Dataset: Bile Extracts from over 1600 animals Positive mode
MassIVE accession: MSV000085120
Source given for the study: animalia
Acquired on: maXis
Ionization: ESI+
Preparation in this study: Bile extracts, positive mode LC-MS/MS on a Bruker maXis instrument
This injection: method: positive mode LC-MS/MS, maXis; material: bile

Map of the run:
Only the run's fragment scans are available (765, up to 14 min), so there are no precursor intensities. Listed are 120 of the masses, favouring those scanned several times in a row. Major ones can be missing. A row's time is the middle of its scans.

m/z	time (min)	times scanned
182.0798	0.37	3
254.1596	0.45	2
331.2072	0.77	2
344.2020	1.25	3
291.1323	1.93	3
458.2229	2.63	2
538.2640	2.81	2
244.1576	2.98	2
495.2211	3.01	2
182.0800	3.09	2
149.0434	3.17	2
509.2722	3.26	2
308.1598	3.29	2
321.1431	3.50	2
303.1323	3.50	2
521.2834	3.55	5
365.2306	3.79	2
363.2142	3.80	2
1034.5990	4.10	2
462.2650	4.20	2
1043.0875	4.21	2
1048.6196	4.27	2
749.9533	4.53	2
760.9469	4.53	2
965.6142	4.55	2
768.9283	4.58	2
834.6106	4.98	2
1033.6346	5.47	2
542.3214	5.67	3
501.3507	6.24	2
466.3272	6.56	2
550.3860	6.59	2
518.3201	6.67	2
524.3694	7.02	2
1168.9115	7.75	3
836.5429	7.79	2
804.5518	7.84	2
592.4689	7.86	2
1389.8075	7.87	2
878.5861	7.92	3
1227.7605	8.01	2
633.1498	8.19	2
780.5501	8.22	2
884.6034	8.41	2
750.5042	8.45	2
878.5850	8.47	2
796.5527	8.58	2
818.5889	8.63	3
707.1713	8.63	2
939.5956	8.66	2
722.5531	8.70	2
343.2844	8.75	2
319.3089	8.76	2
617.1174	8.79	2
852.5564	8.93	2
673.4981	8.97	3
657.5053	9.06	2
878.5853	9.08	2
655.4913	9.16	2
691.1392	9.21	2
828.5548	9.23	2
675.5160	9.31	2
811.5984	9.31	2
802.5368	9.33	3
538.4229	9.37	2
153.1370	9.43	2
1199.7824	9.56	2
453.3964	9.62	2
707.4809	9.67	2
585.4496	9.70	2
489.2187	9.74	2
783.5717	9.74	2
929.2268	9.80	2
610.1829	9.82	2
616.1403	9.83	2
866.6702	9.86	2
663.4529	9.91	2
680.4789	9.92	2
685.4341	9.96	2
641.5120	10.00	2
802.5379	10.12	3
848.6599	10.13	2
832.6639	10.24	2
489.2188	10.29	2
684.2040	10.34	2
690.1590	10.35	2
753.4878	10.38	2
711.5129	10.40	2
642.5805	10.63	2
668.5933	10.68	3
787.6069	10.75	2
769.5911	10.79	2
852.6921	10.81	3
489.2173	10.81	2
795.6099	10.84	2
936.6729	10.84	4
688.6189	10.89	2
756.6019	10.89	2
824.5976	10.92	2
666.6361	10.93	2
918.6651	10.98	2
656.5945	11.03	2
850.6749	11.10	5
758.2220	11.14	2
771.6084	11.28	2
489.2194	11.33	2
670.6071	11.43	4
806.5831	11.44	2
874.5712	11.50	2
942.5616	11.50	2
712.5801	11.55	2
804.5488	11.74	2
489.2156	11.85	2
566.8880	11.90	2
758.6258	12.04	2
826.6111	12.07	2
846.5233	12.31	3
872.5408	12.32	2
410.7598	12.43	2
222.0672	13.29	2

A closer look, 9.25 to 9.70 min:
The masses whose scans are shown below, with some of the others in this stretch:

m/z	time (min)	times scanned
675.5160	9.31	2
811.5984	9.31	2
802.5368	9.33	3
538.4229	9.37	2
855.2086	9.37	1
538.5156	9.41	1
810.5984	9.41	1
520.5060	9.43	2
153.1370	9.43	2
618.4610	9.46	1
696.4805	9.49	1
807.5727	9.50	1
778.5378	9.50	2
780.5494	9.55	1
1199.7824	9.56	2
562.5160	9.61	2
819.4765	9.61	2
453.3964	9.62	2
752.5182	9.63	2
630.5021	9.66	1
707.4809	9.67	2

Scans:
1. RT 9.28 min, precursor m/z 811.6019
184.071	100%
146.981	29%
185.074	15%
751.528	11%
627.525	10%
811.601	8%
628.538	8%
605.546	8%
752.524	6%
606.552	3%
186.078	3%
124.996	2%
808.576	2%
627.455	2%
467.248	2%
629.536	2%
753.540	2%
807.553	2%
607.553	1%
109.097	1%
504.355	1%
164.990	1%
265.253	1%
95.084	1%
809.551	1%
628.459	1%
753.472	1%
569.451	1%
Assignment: Likely the lipid PC 38:4 (C46H84NO8P, [M+H]+). What was isolated is the M+1 isotope of that ion.

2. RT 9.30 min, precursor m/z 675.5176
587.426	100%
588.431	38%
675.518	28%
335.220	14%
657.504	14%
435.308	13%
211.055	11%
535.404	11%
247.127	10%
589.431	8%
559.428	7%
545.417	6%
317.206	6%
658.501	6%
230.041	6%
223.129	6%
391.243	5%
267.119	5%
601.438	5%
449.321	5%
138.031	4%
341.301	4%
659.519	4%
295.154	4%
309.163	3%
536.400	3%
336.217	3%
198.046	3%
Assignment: Best ion formula, uncertain: C39H72NaO7+. This ion alone may not settle the call.
Annotated peaks:
211.055 C8H12NaO5+
223.129 C11H20NaO3+
247.127 C13H20NaO3+
317.206 C18H30NaO3+
341.301 C21H41O3+
391.243 C21H36NaO5+
545.417 C32H58NaO5+
559.428 C33H60NaO5+
587.426 C34H60NaO6+ loss of C5H12O
601.438 C35H62NaO6+ loss of C4H10O
657.504 C39H70NaO6+ loss of H2O
675.518 C39H72NaO7+ (precursor)

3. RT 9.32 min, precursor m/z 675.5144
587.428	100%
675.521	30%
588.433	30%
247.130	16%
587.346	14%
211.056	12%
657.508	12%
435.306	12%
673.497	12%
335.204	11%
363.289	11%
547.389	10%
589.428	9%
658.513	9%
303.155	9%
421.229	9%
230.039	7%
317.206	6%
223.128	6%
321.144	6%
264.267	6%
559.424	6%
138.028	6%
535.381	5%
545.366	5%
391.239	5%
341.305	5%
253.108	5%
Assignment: Best ion formula, uncertain: C39H72NaO7+. This ion alone may not settle the call.
Annotated peaks:
211.056 C8H12NaO5+
223.128 C11H20NaO3+
317.206 C18H30NaO3+
335.204 C16H31O7+
341.305 C21H41O3+
363.289 C23H39O3+
547.389 C31H56NaO6+
559.424 C33H60NaO5+
587.428 C34H60NaO6+ loss of C5H12O
657.508 C39H70NaO6+ loss of H2O

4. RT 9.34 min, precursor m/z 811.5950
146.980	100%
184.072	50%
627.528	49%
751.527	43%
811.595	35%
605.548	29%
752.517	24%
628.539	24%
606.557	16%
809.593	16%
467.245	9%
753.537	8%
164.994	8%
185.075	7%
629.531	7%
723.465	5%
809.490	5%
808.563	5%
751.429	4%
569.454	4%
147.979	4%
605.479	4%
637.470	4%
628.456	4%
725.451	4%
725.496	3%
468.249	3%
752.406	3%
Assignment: Best ion formula, uncertain: C46H85NO8P+. What was isolated is the M+1 isotope of that ion.

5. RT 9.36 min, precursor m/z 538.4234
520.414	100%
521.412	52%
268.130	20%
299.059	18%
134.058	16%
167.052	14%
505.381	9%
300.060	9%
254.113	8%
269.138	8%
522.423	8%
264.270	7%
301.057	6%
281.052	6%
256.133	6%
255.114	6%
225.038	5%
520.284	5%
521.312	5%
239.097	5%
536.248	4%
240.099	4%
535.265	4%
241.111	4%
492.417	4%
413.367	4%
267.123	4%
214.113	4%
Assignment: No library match. Ranked ion formulas (unconfirmed): C28H61NO6P+, score 0.36. Precursor loses H2O to 520.414.

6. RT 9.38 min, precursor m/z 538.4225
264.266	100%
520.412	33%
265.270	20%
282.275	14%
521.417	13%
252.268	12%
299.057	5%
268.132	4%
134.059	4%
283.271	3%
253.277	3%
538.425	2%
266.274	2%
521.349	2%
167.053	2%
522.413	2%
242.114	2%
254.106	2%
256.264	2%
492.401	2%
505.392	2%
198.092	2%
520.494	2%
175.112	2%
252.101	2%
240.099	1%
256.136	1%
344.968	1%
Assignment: Formula only (level 4): ion C35H56NO3+; adduct uncertain.
Annotated peaks:
134.059 C8H8NO+
252.268 C17H34N+
264.266 C18H34N+
268.132 C17H18NO2+
282.275 C18H36NO+
520.412 C35H54NO2+ loss of H2O
538.425 C35H56NO3+ (precursor)

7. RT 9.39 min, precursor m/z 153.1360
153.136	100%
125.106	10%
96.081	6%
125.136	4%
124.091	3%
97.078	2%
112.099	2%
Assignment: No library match. Formula: undetermined. By mass alone: 125.106 C7H13N2+.

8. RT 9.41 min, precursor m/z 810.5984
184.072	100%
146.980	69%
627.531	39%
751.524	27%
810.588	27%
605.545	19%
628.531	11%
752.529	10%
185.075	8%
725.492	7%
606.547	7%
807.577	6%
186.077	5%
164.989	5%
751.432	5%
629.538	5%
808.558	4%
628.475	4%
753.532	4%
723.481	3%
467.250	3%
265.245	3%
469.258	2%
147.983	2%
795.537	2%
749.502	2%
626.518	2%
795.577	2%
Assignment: Likely the lipid PC 38:4 (C46H84NO8P, [M+H]+). This scan alone may not settle the call.
Annotated peaks:
184.072 C5H15NO4P+
605.545 C39H73O4+
627.531 C41H71O4+
751.524 C43H76O8P+ loss of C3H9N
810.588 C46H85NO8P+ (precursor)

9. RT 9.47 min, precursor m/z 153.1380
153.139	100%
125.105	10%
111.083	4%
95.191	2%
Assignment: Composition C9H17N2+; not identified further. This scan alone may not settle the call.
Annotated peaks:
125.105 C7H13N2+ loss of C2H4
153.139 C9H17N2+ (precursor)

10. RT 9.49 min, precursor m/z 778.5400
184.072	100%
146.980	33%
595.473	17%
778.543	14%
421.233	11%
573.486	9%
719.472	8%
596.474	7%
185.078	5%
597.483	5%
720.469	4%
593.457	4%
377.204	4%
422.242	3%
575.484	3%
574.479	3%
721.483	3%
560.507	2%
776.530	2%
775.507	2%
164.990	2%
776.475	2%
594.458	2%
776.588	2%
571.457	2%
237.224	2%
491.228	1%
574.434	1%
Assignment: Ion C44H77NO8P+, likely [M+H]+ of C44H76NO8P; structure open. Likely class: Glycerophospholipids.
Annotated peaks:
184.072 C5H15NO4P+
185.078 C9H13O4+
573.486 C37H65O4+
595.473 C39H63O4+

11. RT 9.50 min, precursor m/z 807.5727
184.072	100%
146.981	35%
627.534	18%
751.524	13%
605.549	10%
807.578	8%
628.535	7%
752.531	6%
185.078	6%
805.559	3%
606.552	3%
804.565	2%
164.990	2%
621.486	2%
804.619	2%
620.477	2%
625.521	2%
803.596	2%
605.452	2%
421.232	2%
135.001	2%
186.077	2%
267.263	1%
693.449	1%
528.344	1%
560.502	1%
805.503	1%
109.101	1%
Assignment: A weak lead: PC 38:6, C46H80NO8P, [M+H]+. What was isolated is the M+1 isotope of that ion.

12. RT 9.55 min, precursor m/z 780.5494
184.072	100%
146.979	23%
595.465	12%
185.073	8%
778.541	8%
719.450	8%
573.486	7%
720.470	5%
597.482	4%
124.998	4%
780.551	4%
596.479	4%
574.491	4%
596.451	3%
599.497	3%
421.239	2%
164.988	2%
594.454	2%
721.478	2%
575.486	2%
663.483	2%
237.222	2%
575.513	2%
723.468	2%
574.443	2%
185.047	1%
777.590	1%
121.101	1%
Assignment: Ion C44H79NO8P+, likely [M+H]+ of C44H78NO8P; structure open. Likely class: Glycerophospholipids.
Annotated peaks:
124.998 C2H6O4P+
184.072 C5H15NO4P+
573.486 C37H65O4+
780.551 C44H79NO8P+ (precursor)

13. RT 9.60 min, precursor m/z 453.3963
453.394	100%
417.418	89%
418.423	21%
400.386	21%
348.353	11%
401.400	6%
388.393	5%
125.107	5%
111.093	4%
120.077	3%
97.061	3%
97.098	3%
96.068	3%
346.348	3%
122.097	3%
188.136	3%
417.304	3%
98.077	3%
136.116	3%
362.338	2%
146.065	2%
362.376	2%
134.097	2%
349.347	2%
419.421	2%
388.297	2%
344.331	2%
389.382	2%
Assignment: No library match. Formula: undetermined. Precursor loses HCl to 417.418. By mass alone: 125.107 C7H13N2+.

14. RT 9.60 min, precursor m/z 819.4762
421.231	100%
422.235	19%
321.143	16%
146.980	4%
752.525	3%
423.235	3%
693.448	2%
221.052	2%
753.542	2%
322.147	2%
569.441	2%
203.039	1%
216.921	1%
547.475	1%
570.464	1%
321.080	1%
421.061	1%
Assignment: Composition C36H78NaO14P2+; not identified further.

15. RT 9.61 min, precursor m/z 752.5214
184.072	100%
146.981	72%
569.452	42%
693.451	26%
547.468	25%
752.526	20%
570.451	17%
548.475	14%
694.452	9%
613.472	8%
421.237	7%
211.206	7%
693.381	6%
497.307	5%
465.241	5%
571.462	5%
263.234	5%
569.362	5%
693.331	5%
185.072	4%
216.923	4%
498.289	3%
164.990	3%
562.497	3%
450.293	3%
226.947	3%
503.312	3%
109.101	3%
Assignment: Best ion formula, uncertain: C42H75NO8P+.
Annotated peaks:
184.072 C5H15NO4P+
211.206 C14H27O+
263.234 C18H31O+
547.468 C35H63O4+
693.451 C39H66O8P+ loss of C3H9N
752.526 C42H75NO8P+ (precursor)

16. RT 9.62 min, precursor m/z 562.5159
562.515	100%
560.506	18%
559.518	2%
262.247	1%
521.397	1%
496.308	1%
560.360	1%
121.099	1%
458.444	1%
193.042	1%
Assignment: Best ion formula, uncertain: C36H68NO3+. This scan alone may not settle the call.

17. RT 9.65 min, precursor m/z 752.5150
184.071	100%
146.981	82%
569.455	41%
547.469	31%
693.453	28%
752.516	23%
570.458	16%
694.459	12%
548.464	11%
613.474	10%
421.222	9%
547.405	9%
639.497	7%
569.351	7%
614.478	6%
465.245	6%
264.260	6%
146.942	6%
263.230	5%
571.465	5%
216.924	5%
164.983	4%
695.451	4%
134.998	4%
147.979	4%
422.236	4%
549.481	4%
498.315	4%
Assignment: Best ion formula, uncertain: C42H75NO8P+.
Annotated peaks:
147.979 C3H3NO4P+
184.071 C5H15NO4P+
547.405 C30H60O6P+
547.469 C35H63O4+
548.464 C34H62NO4+
569.351 C31H54O7P+
752.516 C42H75NO8P+ (precursor)

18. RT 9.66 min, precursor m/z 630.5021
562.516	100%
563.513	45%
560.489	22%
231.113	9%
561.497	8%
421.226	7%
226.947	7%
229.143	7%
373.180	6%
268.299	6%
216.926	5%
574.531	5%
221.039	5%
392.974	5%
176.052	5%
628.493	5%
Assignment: Likely inorganic or metal-containing ion.

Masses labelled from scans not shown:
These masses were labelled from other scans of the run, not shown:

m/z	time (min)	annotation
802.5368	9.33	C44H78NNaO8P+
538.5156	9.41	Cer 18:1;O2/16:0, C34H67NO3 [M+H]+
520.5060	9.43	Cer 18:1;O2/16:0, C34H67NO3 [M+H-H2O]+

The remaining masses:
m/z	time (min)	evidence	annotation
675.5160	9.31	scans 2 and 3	tentatively C39H72NaO7+
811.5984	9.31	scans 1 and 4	perhaps an isotope peak of C46H85NO8P+
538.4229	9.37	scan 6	C35H56NO3+
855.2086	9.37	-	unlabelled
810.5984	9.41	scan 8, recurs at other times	likely PC 38:4, C46H84NO8P [M+H]+ (perhaps background, or a peak's tail)
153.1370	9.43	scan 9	probably C9H17N2+
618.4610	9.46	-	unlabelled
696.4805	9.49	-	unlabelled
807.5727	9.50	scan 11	perhaps an isotope peak of C46H81NO8P+
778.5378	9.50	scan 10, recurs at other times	probably C44H76NO8P [M+H]+ (perhaps background, or a peak's tail)
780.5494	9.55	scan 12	probably C44H78NO8P [M+H]+
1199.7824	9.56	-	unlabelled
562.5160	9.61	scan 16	tentatively C36H68NO3+
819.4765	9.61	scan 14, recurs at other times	C36H78NaO14P2+ (perhaps background, or a peak's tail)
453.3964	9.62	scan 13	unlabelled
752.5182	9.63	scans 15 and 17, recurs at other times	tentatively C42H75NO8P+ (perhaps background, or a peak's tail)
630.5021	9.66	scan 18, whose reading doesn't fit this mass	unlabelled
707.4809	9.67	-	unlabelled